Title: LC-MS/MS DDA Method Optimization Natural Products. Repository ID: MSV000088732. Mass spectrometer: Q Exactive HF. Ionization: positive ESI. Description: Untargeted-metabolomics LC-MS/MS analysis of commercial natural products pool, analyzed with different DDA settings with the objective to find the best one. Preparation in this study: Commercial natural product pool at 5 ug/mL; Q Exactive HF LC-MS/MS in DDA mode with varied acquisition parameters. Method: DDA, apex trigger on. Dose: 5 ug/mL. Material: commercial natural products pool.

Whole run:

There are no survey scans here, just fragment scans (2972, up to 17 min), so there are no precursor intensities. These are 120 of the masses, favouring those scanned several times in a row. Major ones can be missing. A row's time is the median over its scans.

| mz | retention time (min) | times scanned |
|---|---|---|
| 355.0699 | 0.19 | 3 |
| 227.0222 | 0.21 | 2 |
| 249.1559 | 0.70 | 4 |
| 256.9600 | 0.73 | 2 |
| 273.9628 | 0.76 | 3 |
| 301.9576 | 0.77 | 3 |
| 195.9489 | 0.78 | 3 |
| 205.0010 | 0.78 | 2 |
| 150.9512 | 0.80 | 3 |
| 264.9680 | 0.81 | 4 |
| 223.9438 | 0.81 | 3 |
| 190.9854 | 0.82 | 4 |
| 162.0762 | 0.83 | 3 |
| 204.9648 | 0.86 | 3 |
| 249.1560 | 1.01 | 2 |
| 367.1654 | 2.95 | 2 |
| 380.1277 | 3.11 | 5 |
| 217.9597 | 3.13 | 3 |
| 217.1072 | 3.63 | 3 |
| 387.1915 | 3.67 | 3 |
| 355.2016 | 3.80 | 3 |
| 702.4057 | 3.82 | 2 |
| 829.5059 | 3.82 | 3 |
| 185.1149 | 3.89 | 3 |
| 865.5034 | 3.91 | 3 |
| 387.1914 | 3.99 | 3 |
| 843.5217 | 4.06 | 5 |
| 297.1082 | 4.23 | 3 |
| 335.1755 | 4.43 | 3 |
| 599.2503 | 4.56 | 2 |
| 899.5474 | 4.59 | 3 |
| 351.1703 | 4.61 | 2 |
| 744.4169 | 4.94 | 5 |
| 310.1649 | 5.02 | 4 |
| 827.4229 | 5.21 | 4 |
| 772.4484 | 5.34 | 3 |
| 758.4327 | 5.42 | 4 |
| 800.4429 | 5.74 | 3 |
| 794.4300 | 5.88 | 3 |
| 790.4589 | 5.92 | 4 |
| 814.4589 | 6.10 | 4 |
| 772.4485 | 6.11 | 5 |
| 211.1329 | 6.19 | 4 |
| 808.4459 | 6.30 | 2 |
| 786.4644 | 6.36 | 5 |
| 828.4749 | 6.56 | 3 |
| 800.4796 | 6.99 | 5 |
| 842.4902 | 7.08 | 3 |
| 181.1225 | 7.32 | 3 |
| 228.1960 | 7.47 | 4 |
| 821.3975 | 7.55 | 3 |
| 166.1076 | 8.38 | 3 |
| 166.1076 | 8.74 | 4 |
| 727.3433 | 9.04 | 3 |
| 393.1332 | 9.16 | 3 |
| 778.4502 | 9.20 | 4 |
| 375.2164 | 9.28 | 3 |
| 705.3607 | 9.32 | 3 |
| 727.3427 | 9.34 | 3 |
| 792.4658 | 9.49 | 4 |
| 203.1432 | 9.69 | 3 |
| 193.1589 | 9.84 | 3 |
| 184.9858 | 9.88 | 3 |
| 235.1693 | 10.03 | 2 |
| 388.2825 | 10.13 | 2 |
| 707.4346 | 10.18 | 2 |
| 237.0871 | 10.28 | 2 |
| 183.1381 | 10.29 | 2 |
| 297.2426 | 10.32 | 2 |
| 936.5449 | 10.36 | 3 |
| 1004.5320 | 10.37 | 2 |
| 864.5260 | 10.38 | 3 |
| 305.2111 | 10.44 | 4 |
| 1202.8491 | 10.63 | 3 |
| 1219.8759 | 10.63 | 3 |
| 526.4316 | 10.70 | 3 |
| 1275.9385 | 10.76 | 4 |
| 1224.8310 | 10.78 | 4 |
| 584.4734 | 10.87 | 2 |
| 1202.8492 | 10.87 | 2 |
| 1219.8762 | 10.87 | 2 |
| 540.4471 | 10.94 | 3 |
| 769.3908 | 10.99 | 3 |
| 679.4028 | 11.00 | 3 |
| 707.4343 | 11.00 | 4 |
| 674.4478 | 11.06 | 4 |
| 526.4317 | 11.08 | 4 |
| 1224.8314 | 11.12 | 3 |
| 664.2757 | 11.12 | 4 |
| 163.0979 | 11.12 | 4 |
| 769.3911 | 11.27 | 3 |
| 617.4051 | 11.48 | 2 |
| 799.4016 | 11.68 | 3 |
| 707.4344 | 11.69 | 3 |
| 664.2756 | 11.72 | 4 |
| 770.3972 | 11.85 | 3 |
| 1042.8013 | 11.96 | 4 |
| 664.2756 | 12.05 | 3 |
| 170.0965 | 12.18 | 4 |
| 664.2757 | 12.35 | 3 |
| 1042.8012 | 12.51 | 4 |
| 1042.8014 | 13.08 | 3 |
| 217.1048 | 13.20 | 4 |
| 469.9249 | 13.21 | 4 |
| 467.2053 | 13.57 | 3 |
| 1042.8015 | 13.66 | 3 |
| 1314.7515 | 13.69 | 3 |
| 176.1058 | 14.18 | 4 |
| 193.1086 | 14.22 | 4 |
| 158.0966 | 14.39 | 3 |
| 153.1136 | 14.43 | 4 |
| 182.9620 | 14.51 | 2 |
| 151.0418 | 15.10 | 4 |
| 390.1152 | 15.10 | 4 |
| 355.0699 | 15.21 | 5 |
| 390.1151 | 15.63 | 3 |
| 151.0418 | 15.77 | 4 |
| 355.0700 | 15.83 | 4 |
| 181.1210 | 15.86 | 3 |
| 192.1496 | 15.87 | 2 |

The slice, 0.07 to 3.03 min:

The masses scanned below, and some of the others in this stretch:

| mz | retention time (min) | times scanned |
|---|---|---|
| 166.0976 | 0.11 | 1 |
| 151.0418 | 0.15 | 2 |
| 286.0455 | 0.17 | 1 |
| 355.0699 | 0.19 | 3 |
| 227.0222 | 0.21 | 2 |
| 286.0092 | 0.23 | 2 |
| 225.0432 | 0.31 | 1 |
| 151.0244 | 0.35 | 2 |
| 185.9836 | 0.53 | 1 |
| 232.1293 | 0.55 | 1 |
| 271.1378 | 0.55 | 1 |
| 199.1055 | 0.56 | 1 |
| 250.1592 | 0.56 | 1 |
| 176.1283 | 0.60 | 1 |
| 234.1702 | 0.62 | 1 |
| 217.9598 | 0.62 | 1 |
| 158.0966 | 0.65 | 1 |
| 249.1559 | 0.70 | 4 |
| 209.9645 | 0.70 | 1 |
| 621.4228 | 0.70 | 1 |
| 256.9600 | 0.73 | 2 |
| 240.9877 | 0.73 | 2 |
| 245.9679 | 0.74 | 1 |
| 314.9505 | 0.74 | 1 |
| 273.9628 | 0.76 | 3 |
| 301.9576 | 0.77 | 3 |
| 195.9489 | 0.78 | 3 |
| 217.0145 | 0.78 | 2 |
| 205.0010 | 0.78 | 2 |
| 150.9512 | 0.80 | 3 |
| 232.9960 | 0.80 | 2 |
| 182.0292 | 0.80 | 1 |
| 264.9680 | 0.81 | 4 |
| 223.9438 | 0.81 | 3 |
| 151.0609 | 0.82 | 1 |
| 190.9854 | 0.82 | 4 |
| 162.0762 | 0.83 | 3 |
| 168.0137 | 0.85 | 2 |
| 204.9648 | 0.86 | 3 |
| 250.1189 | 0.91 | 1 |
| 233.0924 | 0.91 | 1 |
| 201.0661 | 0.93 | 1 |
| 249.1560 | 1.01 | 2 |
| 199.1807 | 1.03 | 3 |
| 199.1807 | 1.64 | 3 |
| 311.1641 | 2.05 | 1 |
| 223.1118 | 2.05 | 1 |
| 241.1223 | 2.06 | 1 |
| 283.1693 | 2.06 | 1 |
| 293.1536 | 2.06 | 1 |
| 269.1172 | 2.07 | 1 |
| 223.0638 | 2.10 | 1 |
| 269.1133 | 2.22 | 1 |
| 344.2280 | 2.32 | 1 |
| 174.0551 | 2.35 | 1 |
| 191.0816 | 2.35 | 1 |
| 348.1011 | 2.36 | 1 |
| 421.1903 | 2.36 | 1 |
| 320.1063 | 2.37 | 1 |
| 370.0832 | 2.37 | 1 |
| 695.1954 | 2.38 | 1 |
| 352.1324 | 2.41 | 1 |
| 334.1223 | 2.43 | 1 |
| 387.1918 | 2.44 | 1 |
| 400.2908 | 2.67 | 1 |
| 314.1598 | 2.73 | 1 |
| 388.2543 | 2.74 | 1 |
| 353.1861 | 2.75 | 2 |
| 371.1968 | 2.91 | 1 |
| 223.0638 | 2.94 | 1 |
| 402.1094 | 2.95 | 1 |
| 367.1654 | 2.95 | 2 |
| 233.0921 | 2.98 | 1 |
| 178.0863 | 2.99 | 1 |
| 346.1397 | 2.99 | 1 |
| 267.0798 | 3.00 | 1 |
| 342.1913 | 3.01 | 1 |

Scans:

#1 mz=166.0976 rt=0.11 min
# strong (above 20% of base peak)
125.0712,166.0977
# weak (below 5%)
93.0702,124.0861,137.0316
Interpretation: Composition C8H12N3O+; not identified further. Estimated probability 0.99.
Peak formulas, by exact mass:
  93.0702 C7H9+ (CH3N3O lost)
  125.0712 C6H9N2O+ (C2H3N lost)
  166.0977 precursor

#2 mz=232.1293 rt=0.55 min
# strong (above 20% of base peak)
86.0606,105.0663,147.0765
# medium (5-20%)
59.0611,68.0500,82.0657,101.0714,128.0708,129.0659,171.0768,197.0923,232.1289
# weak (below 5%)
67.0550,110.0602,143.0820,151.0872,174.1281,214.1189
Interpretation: Likely formula C9H17N3O4 ([M+H]+, ion C9H18N3O4+). Estimated probability 0.97. Likely class: Carboxylic acids and derivatives.
Peak formulas, by exact mass:
  59.0611 C2H7N2+
  68.0500 C4H6N+
  82.0657 C5H8N+
  86.0606 C4H8NO+
  101.0714 C4H9N2O+
  105.0663 C3H9N2O2+
  110.0602 C6H8NO+
  128.0708 C6H10NO2+
  129.0659 C5H9N2O2+
  147.0765 C5H11N2O3+ (C4H7NO lost)
  171.0768 C7H11N2O3+ (C2H7NO lost)
  197.0923 C9H13N2O3+ (H2O + NH3 lost)
  214.1189 C9H16N3O3+ (H2O lost)
  232.1289 precursor

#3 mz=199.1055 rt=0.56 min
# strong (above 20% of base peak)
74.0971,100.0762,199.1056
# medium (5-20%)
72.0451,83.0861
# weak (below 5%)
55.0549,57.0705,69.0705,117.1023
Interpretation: Composition C7H16N2NaO3+; not identified further. Estimated probability 0.91. Likely class: Carboxylic acids and derivatives. This ion alone may not settle the call.
Peak formulas, by exact mass:
  72.0451 C3H6NO+
  74.0971 C4H12N+
  83.0861 C6H11+
  100.0762 C5H10NO+ (C2H6NNaO2 lost)
  199.1056 precursor

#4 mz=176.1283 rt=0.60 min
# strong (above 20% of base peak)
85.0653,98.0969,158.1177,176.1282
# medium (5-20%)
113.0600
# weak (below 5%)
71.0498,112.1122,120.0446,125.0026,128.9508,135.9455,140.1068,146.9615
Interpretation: Likely formula C8H17NO3 ([M+H]+, ion C8H18NO3+). Estimated probability 0.73.
Peak formulas, by exact mass:
  85.0653 C5H9O+ (C3H9NO2 lost)
  98.0969 C6H12N+ (C2H6O3 lost)
  113.0600 C6H9O2+
  158.1177 C8H16NO2+ (H2O lost)
  176.1282 precursor

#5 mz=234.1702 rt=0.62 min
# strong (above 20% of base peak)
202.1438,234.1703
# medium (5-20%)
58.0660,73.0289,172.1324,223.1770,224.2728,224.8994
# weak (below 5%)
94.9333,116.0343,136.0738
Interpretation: Composition C11H24NO4+; not identified further. Estimated probability 0.98.
Peak formulas, by exact mass:
  58.0660 C3H8N+
  73.0289 C3H5O2+
  116.0343 C4H6NO3+
  202.1438 C10H20NO3+ (CH4O lost)
  234.1703 precursor

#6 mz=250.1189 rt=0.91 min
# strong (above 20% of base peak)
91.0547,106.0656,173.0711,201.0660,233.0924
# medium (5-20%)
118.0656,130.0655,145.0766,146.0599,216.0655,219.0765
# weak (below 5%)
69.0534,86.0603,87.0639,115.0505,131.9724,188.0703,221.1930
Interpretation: Composition C12H16N3O3+; not identified further. Estimated probability 0.99.
Peak formulas, by exact mass:
  91.0547 C7H7+
  106.0656 C7H8N+
  115.0505 C4H7N2O2+
  118.0656 C8H8N+
  130.0655 C9H8N+
  145.0766 C9H9N2+
  146.0599 C9H8NO+
  173.0711 C10H9N2O+ (C2H7NO2 lost)
  188.0703 C11H10NO2+ (CH6N2O lost)
  201.0660 C11H9N2O2+
  219.0765 C11H11N2O3+ (CH5N lost)
  233.0924 C12H13N2O3+ (NH3 lost)

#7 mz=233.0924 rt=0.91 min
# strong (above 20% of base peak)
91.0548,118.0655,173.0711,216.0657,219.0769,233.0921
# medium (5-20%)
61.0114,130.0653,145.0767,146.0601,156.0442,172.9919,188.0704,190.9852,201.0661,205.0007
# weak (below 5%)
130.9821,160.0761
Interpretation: Composition C12H13N2O3+; not identified further. Estimated probability 0.99. Likely class: Carboxylic acids and derivatives.
Peak formulas, by exact mass:
  91.0548 C7H7+
  118.0655 C8H8N+
  130.0653 C9H8N+
  145.0767 C9H9N2+ (C3H4O3 lost)
  146.0601 C9H8NO+ (C3H5NO2 lost)
  156.0442 C10H6NO+ (C2H7NO2 lost)
  160.0761 C10H10NO+ (C2H3NO2 lost)
  173.0711 C10H9N2O+ (C2H4O2 lost)
  188.0704 C11H10NO2+ (CH3NO lost)
  201.0661 C11H9N2O2+ (CH4O lost)
  216.0657 C12H10NO3+ (NH3 lost)
  219.0769 C11H11N2O3+ (CH2 lost)
  233.0921 precursor

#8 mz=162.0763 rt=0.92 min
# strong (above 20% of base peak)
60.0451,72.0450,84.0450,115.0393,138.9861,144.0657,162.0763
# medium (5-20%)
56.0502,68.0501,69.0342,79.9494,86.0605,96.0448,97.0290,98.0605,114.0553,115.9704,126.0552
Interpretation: Composition C6H12NO4+; not identified further. Estimated probability 1.00.
Peak formulas, by exact mass:
  56.0502 C3H6N+
  60.0451 C2H6NO+
  68.0501 C4H6N+ (C2H6O4 lost)
  69.0342 C4H5O+ (C2H7NO3 lost)
  72.0450 C3H6NO+ (C3H6O3 lost)
  84.0450 C4H6NO+ (C2H6O3 lost)
  86.0605 C4H8NO+ (C2H4O3 lost)
  96.0448 C5H6NO+
  97.0290 C5H5O2+
  98.0605 C5H8NO+ (CH2O2 + H2O lost)
  114.0553 C5H8NO2+ (CH4O2 lost)
  115.0393 C5H7O3+ (CH5NO lost)
  126.0552 C6H8NO2+ (2 H2O lost)
  144.0657 C6H10NO3+ (H2O lost)
  162.0763 precursor

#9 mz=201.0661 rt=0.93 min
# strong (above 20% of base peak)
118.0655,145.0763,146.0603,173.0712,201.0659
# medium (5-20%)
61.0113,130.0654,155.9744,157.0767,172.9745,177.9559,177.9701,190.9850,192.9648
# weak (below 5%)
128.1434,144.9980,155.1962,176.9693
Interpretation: Composition C11H9N2O2+; not identified further. Estimated probability 0.97.
Peak formulas, by exact mass:
  118.0655 C8H8N+ (C3HNO2 lost)
  130.0654 C9H8N+ (C2HNO2 lost)
  145.0763 C9H9N2+ (C2O2 lost)
  146.0603 C9H8NO+ (C2HNO lost)
  157.0767 C10H9N2+ (CO2 lost)
  173.0712 C10H9N2O+ (CO lost)
  201.0659 precursor

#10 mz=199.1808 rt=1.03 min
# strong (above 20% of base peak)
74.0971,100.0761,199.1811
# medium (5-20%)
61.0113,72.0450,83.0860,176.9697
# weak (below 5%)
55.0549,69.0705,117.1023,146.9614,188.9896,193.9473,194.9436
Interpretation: Likely formula C11H22N2O ([M+H]+, ion C11H23N2O+). Estimated probability 0.94. Likely class: Organic carbonic acids and derivatives.
Peak formulas, by exact mass:
  72.0450 C3H6NO+
  74.0971 C4H12N+
  83.0860 C6H11+
  100.0761 C5H10NO+ (C6H13N lost)
  199.1811 precursor
Ranked candidates for C11H22N2O [M+H]+:
  3-cyclohexyl-1,1-diethylurea, CCN(CC)C(=O)NC1CCCCC1, p=20%
  other, p=80%

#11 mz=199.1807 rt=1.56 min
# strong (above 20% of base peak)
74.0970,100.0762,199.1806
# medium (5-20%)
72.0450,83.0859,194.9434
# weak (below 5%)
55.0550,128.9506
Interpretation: Likely formula C11H22N2O ([M+H]+, ion C11H23N2O+). Estimated probability 0.95. Likely class: Organic carbonic acids and derivatives.
Peak formulas, by exact mass:
  72.0450 C3H6NO+
  74.0970 C4H12N+
  83.0859 C6H11+
  100.0762 C5H10NO+ (C6H13N lost)
  199.1806 precursor
Ranked candidates for C11H22N2O [M+H]+:
  3-cyclohexyl-1,1-diethylurea, CCN(CC)C(=O)NC1CCCCC1, p=20%
  other, p=80%

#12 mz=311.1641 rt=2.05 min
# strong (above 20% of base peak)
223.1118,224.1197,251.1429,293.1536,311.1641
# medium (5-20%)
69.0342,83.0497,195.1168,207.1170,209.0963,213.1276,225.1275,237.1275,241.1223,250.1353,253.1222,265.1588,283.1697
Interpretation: Composition C20H23O3+; not identified further. Estimated probability 1.00.
Peak formulas, by exact mass:
  69.0342 C4H5O+
  83.0497 C5H7O+
  195.1168 C15H15+
  207.1170 C16H15+
  209.0963 C15H13O+
  213.1276 C15H17O+ (C5H6O2 lost)
  223.1118 C16H15O+ (C4H8O2 lost)
  224.1197 C16H16O+•
  225.1275 C16H17O+ (C4H6O2 lost)
  237.1275 C17H17O+ (C3H6O2 lost)
  241.1223 C16H17O2+ (C4H6O lost)
  250.1353 C18H18O+•
  251.1429 C18H19O+ (C2H4O2 lost)
  253.1222 C17H17O2+ (C3H6O lost)
  265.1588 C19H21O+ (CH2O2 lost)
  283.1697 C19H23O2+ (CO lost)
  293.1536 C20H21O2+ (H2O lost)
  311.1641 precursor

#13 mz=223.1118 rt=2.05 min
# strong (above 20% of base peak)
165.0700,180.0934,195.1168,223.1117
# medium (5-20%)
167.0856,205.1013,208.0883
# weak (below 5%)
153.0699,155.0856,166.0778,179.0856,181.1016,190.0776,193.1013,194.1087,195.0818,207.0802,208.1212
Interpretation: Composition C16H15O+; not identified further. Estimated probability 1.00.
Peak formulas, by exact mass:
  153.0699 C12H9+ (C4H6O lost)
  155.0856 C12H11+ (C4H4O lost)
  165.0700 C13H9+ (C3H6O lost)
  166.0778 C13H10+•
  167.0856 C13H11+ (C3H4O lost)
  179.0856 C14H11+ (C2H4O lost)
  180.0934 C14H12+•
  181.1016 C14H13+ (C2H2O lost)
  193.1013 C15H13+ (CH2O lost)
  195.1168 C15H15+ (CO lost)
  205.1013 C16H13+ (H2O lost)
  207.0802 C15H11O+ (CH4 lost)
  208.0883 C15H12O+•
  223.1117 precursor

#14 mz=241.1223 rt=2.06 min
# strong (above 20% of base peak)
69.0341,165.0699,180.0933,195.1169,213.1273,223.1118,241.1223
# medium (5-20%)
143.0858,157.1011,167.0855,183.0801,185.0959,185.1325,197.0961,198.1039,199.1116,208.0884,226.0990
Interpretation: Composition C16H17O2+; not identified further. Estimated probability 0.99.
Peak formulas, by exact mass:
  69.0341 C4H5O+
  143.0858 C11H11+ (C5H6O2 lost)
  157.1011 C12H13+ (C4H4O2 lost)
  165.0699 C13H9+ (C3H8O2 lost)
  167.0855 C13H11+ (C3H6O2 lost)
  180.0933 C14H12+•
  183.0801 C13H11O+ (C3H6O lost)
  185.0959 C13H13O+ (C3H4O lost)
  185.1325 C14H17+ (C2O2 lost)
  195.1169 C15H15+ (CH2O2 lost)
  197.0961 C14H13O+ (C2H4O lost)
  198.1039 C14H14O+•
  199.1116 C14H15O+ (C2H2O lost)
  208.0884 C15H12O+•
  213.1273 C15H17O+ (CO lost)
  223.1118 C16H15O+ (H2O lost)
  226.0990 C15H14O2+•
  241.1223 precursor

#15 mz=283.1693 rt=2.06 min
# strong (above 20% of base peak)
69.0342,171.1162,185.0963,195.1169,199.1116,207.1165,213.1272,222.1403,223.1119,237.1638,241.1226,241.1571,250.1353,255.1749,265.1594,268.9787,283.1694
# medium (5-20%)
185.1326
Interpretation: Composition C19H23O2+; not identified further. Estimated probability 0.98.
Peak formulas, by exact mass:
  69.0342 C4H5O+
  171.1162 C13H15+
  185.0963 C13H13O+ (C6H10O lost)
  185.1326 C14H17+ (C5H6O2 lost)
  195.1169 C15H15+ (C4H8O2 lost)
  199.1116 C14H15O+ (C5H8O lost)
  207.1165 C16H15+ (C3H8O2 lost)
  213.1272 C15H17O+ (C4H6O lost)
  222.1403 C17H18+•
  223.1119 C16H15O+ (C3H8O lost)
  237.1638 C18H21+ (CH2O2 lost)
  241.1226 C16H17O2+ (C3H6 lost)
  250.1353 C18H18O+•
  255.1749 C18H23O+ (CO lost)
  265.1594 C19H21O+ (H2O lost)
  283.1694 precursor

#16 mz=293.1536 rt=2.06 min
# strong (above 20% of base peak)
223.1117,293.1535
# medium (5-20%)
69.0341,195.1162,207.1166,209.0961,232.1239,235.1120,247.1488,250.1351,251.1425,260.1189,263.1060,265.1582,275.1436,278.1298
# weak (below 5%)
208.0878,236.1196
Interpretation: Composition C20H21O2+; not identified further. Estimated probability 1.00.
Peak formulas, by exact mass:
  69.0341 C4H5O+
  195.1162 C15H15+ (C5H6O2 lost)
  207.1166 C16H15+ (C4H6O2 lost)
  209.0961 C15H13O+ (C5H8O lost)
  223.1117 C16H15O+ (C4H6O lost)
  235.1120 C17H15O+ (C3H6O lost)
  247.1488 C19H19+ (CH2O2 lost)
  250.1351 C18H18O+•
  251.1425 C18H19O+ (C2H2O lost)
  265.1582 C19H21O+ (CO lost)
  275.1436 C20H19O+ (H2O lost)
  278.1298 C19H18O2+•
  293.1535 precursor

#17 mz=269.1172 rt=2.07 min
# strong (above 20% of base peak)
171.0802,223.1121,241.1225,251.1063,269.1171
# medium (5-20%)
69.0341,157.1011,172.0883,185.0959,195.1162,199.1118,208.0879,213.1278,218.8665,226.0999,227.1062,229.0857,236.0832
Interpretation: Composition C17H17O3+; not identified further. Estimated probability 0.99.
Peak formulas, by exact mass:
  69.0341 C4H5O+
  157.1011 C12H13+
  171.0802 C12H11O+ (C5H6O2 lost)
  172.0883 C12H12O+•
  185.0959 C13H13O+ (C4H4O2 lost)
  195.1162 C15H15+ (C2H2O3 lost)
  199.1118 C14H15O+ (C3H2O2 lost)
  208.0879 C15H12O+•
  213.1278 C15H17O+ (C2O2 lost)
  223.1121 C16H15O+ (CH2O2 lost)
  226.0999 C15H14O2+•
  227.1062 C15H15O2+ (C2H2O lost)
  229.0857 C14H13O3+ (C3H4 lost)
  236.0832 C16H12O2+•
  241.1225 C16H17O2+ (CO lost)
  251.1063 C17H15O2+ (H2O lost)
  269.1171 precursor

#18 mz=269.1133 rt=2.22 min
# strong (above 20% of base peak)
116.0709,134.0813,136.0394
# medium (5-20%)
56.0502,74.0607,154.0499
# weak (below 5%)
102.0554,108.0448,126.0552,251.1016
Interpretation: Likely formula C12H16N2O5 ([M+H]+, ion C12H17N2O5+). Estimated probability 0.99. Likely class: Carboxylic acids and derivatives.
Peak formulas, by exact mass:
  56.0502 C3H6N+
  74.0607 C3H8NO+
  116.0709 C5H10NO2+
  134.0813 C5H12NO3+
  136.0394 C7H6NO2+
  154.0499 C7H8NO3+
Ranked candidates for C12H16N2O5 [M+H]+:
  COC(=O)C(NC(=O)c1cccc(N)c1O)C(C)O (in silico), p=20%
  other, p=80%

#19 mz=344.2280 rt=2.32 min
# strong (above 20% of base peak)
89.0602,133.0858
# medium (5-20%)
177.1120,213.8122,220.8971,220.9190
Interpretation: C14H30O8, seen as [M+NH4]+; assigned to heptaethylene glycol, OCCOCCOCCOCCOCCOCCOCCO. Estimated probability 0.92. Likely class: Organooxygen compounds.
Peak formulas, by exact mass:
  89.0602 C4H9O2+ (*CCOCCO)
  133.0858 C6H13O3+ (*CCOCCOCCO)
  177.1120 C8H17O4+ (*CCOCCOCCOCCO)
Ranked candidates for C14H30O8 [M+NH4]+:
  heptaethylene glycol, OCCOCCOCCOCCOCCOCCOCCO, p=92%
  other, p=8%

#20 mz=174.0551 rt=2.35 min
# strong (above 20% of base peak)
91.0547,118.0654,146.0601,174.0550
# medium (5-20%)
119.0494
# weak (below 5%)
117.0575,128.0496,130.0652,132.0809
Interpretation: Composition C10H8NO2+; not identified further. Estimated probability 1.00.
Peak formulas, by exact mass:
  91.0547 C7H7+ (C3HNO2 lost)
  118.0654 C8H8N+ (C2O2 lost)
  119.0494 C8H7O+ (C2HNO lost)
  146.0601 C9H8NO+ (CO lost)
  174.0550 precursor

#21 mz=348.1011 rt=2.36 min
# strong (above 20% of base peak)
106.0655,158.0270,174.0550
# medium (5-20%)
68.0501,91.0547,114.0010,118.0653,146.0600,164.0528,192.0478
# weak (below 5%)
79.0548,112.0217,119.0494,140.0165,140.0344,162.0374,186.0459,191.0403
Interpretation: Likely formula C16H17N3O4S ([M+H]+, ion C16H18N3O4S+). Estimated probability 1.00. Likely class: Lactams.
Peak formulas, by exact mass:
  68.0501 C4H6N+
  91.0547 C7H7+
  106.0655 C7H8N+
  114.0010 C4H4NOS+
  118.0653 C8H8N+
  140.0165 C6H6NOS+
  146.0600 C9H8NO+
  158.0270 C6H8NO2S+
  164.0528 C9H10NS+
  174.0550 C10H8NO2+
  192.0478 C10H10NOS+

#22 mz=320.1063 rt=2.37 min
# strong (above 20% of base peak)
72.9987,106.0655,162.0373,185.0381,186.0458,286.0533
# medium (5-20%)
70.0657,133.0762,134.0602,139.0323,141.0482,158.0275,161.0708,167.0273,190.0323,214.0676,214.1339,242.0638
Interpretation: Likely formula C15H17N3O3S ([M+H]+, ion C15H18N3O3S+). Estimated probability 0.88.
Peak formulas, by exact mass:
  70.0657 C4H8N+
  106.0655 C7H8N+
  133.0762 C8H9N2+
  134.0602 C8H8NO+
  139.0323 C6H7N2S+
  141.0482 C6H9N2S+
  158.0275 C6H8NO2S+
  161.0708 C9H9N2O+
  162.0373 C9H8NS+
  167.0273 C7H7N2OS+
  185.0381 C7H9N2O2S+
  186.0458 C7H10N2O2S+•
  190.0323 C10H8NOS+
  214.1339 C13H16N3+
  242.0638 C14H12NOS+ (CH6N2O2 lost)

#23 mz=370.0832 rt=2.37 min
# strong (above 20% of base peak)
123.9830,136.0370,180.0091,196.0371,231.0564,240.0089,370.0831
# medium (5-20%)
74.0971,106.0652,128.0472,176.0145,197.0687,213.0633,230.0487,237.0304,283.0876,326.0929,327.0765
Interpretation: Elutes with scan 21, and the two masses fit one molecule, C16H17N3O4S, as [M+H]+ there and [M+Na]+ here. The ion is then C16H17N3NaO4S+.
Peak formulas, by exact mass:
  74.0971 C4H12N+
  106.0652 C7H8N+
  123.9830 C3H3NNaOS+
  128.0472 C7H7NNa+
  136.0370 C5H7NNaO2+
  176.0145 C7H7NNaOS+
  196.0371 C10H7NNaO2+
  197.0687 C10H10N2NaO+
  213.0633 C10H10N2NaO2+
  230.0487 C9H12NO4S+
  240.0089 C11H7NNaO2S+
  283.0876 C14H16N2NaOS+ (C2HNO3 lost)
  326.0929 C15H17N3NaO2S+ (CO2 lost)
  370.0831 precursor

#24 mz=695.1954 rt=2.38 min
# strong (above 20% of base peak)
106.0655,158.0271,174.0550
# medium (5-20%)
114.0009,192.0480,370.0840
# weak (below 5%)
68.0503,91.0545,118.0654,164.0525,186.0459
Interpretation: Comes out with scan 21, and together they fit one molecule, C16H17N3O4S, as [M+H]+ there and [2M+H]+ here. So this ion is probably C32H35N6O8S2+.
Peak formulas, by exact mass:
  68.0503 C4H6N+
  106.0655 C7H8N+
  114.0009 C4H4NOS+
  158.0271 C6H8NO2S+
  174.0550 C10H8NO2+
  192.0480 C10H10NOS+

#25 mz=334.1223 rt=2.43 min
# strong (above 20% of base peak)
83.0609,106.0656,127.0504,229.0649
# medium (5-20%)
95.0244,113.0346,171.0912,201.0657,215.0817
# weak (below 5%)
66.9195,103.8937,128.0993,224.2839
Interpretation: Formula only (level 4): C16H19N3O3S, [M+H]+.
Peak formulas, by exact mass:
  83.0609 C4H7N2+
  95.0244 C4H3N2O+
  106.0656 C7H8N+
  113.0346 C4H5N2O2+
  127.0504 C5H7N2O2+
  171.0912 C11H11N2+
  201.0657 C11H9N2O2+
  215.0817 C12H11N2O2+
  229.0649 C9H13N2O3S+

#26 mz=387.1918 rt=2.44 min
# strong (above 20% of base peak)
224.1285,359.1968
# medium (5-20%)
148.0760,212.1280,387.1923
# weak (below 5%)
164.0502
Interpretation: Likely formula C21H26N2O5 ([M+H]+, ion C21H27N2O5+). Estimated probability 0.98.
Peak formulas, by exact mass:
  148.0760 C9H10NO+
  212.1280 C11H18NO3+
  224.1285 C12H18NO3+
  359.1968 C20H27N2O4+ (CO lost)
  387.1923 precursor

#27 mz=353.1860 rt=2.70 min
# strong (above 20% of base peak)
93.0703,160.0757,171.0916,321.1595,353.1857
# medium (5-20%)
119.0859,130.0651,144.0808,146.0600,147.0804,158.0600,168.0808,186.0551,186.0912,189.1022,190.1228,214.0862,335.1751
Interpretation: Likely formula C21H24N2O3 ([M+H]+, ion C21H25N2O3+). Estimated probability 0.94.
Peak formulas, by exact mass:
  93.0703 C7H9+
  119.0859 C9H11+
  130.0651 C9H8N+
  144.0808 C10H10N+
  146.0600 C9H8NO+
  147.0804 C10H11O+
  158.0600 C10H8NO+
  160.0757 C10H10NO+
  168.0808 C12H10N+
  171.0916 C11H11N2+
  186.0551 C11H8NO2+
  186.0912 C12H12NO+
  189.1022 C11H13N2O+
  190.1228 C12H16NO+
  214.0862 C13H12NO2+
  321.1595 C20H21N2O2+ (CH4O lost)
  335.1751 C21H23N2O2+ (H2O lost)
  353.1857 precursor
Ranked candidates for C21H24N2O3 [M+H]+:
  CCC1=CC2CN3CCC4(O)C(=Nc5ccccc54)C(C(=O)OC)(C2)C13, p=11%
  CCC1=CC2CN3CCc4c([nH]c5ccc(O)cc45)C(C(=O)OC)(C2)C13, p=5%
  1,2-didehydro-3-hydroxy-2,3-dihydrotabersonine, CCC12C=CCN3CCC4(C(=Nc5ccccc54)C(O)(C(=O)OC)C1)C32, p=3%
  other, p=81%

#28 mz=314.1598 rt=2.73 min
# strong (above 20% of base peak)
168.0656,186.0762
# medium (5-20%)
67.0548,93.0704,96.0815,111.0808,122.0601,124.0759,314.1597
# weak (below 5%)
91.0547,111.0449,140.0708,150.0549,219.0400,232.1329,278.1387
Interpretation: Likely formula C15H23NO6 ([M+H]+, ion C15H24NO6+). Estimated probability 0.98. Likely class: Carboxylic acids and derivatives.
Peak formulas, by exact mass:
  67.0548 C5H7+
  93.0704 C7H9+
  96.0815 C6H10N+
  111.0808 C7H11O+
  122.0601 C7H8NO+
  124.0759 C7H10NO+
  150.0549 C8H8NO2+
  168.0656 C8H10NO3+
  186.0762 C8H12NO4+
  314.1597 precursor
Ranked candidates for C15H23NO6 [M+H]+:
  CC1(O)C(CCO)C(=O)NC1(C(=O)O)C(O)C1C=CCCC1, p=44%
  other, p=56%

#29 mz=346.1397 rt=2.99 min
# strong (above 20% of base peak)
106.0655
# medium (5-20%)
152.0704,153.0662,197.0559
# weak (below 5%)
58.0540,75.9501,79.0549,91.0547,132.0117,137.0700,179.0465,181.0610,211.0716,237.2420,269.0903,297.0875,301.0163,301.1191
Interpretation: Tentative composition C17H20N3O5+. Estimated probability 0.81.
Peak formulas, by exact mass:
  106.0655 C7H8N+
  152.0704 C8H10NO2+
  153.0662 C7H9N2O2+
  197.0559 C8H9N2O4+
  211.0716 C9H11N2O4+

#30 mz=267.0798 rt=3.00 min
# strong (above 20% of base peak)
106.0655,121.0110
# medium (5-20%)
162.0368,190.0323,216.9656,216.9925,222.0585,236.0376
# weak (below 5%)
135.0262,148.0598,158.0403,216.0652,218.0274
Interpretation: Likely formula C12H14N2O3S ([M+H]+, ion C12H15N2O3S+). Estimated probability 0.86. Likely class: Carboxylic acids and derivatives.
Peak formulas, by exact mass:
  106.0655 C7H8N+
  121.0110 C7H5S+
  162.0368 C9H8NS+
  190.0323 C10H8NOS+ (C2H7NO2 lost)
  222.0585 C11H12NO2S+ (CH3NO lost)
  236.0376 C11H10NO3S+ (CH5N lost)

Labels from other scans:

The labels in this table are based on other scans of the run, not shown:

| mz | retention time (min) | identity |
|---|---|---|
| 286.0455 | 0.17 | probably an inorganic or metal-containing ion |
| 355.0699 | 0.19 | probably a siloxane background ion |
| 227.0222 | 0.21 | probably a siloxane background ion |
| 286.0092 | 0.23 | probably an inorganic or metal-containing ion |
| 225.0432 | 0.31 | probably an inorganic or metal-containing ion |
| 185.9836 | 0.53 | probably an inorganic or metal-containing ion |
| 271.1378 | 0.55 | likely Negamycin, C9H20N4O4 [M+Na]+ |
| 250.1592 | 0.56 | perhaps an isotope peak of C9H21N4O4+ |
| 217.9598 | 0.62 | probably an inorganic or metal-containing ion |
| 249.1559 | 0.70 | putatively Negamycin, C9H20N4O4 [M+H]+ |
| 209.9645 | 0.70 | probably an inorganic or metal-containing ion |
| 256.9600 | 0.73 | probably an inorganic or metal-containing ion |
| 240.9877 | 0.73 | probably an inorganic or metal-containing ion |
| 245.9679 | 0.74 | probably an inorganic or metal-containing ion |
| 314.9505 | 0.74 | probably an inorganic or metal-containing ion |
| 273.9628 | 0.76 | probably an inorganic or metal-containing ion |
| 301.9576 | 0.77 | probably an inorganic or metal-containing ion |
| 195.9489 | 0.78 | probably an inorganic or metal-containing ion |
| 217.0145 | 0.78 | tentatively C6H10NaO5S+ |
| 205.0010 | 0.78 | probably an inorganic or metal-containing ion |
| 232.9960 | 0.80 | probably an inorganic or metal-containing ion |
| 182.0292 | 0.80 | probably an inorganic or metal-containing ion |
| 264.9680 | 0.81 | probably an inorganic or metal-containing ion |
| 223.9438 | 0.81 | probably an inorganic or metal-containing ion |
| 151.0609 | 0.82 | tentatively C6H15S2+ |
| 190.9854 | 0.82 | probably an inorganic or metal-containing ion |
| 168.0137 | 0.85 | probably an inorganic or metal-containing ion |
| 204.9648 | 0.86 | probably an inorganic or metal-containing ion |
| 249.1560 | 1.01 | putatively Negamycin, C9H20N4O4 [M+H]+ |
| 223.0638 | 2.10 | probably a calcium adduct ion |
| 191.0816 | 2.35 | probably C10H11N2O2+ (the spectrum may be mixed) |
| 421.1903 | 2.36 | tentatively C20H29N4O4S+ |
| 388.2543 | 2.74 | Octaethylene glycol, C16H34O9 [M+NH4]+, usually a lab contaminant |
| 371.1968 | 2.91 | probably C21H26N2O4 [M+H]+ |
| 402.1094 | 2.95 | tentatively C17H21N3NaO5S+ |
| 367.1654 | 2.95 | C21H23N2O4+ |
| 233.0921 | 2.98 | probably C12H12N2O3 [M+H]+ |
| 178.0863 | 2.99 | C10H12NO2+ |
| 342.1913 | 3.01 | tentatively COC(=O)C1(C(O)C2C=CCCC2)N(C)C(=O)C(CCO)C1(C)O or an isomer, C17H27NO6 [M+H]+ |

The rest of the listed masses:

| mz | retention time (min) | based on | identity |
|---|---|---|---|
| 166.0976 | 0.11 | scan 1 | C8H12N3O+ |
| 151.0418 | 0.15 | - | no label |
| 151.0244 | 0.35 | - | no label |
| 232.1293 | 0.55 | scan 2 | probably C9H17N3O4 [M+H]+ |
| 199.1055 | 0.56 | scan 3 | probably C7H16N2NaO3+ |
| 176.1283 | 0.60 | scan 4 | probably C8H17NO3 [M+H]+ |
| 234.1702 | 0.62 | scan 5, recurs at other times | C11H24NO4+ (perhaps background, or a peak's tail) |
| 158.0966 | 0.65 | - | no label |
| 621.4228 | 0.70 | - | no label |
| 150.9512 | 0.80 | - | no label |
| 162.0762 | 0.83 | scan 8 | C6H12NO4+ |
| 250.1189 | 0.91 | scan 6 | C12H16N3O3+ |
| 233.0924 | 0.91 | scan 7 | C12H13N2O3+ |
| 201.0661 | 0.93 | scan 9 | C11H9N2O2+ |
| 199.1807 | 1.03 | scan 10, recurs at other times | probably C11H22N2O [M+H]+ (perhaps background, or a peak's tail) |
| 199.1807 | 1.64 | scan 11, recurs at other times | probably C11H22N2O [M+H]+ (perhaps background, or a peak's tail) |
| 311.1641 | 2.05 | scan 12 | C20H23O3+ |
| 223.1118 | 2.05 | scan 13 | C16H15O+ |
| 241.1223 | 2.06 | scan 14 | C16H17O2+ |
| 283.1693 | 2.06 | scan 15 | C19H23O2+ |
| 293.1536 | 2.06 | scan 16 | C20H21O2+ |
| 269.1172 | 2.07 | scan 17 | C17H17O3+ |
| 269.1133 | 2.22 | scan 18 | probably C12H16N2O5 [M+H]+ |
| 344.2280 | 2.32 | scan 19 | heptaethylene glycol, C14H30O8 [M+NH4]+, usually a lab contaminant |
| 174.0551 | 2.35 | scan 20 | C10H8NO2+ |
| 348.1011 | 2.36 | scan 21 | probably C16H17N3O4S [M+H]+ |
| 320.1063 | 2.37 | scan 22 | probably C15H17N3O3S [M+H]+ |
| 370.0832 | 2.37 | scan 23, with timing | probably [M+Na]+ of the molecule that gives 348.1011 (C16H17N3O4S) |
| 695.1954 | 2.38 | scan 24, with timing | probably [2M+H]+ of the molecule that gives 348.1011 (C16H17N3O4S) |
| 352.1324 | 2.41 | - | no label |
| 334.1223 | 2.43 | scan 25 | probably C16H19N3O3S [M+H]+ |
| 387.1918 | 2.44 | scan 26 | probably C21H26N2O5 [M+H]+ |
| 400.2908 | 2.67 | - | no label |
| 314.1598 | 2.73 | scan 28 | probably C15H23NO6 [M+H]+ |
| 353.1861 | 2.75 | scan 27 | probably C21H24N2O3 [M+H]+ |
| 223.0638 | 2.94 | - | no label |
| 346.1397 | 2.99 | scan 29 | tentatively C17H20N3O5+ |
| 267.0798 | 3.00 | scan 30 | probably C12H14N2O3S [M+H]+ |

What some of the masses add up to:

- At 2.36 min, 3 masses probably come from one molecule, C16H17N3O4S: 348.1011 [M+H]+, 370.0832 [M+Na]+ and 695.1954 [2M+H]+.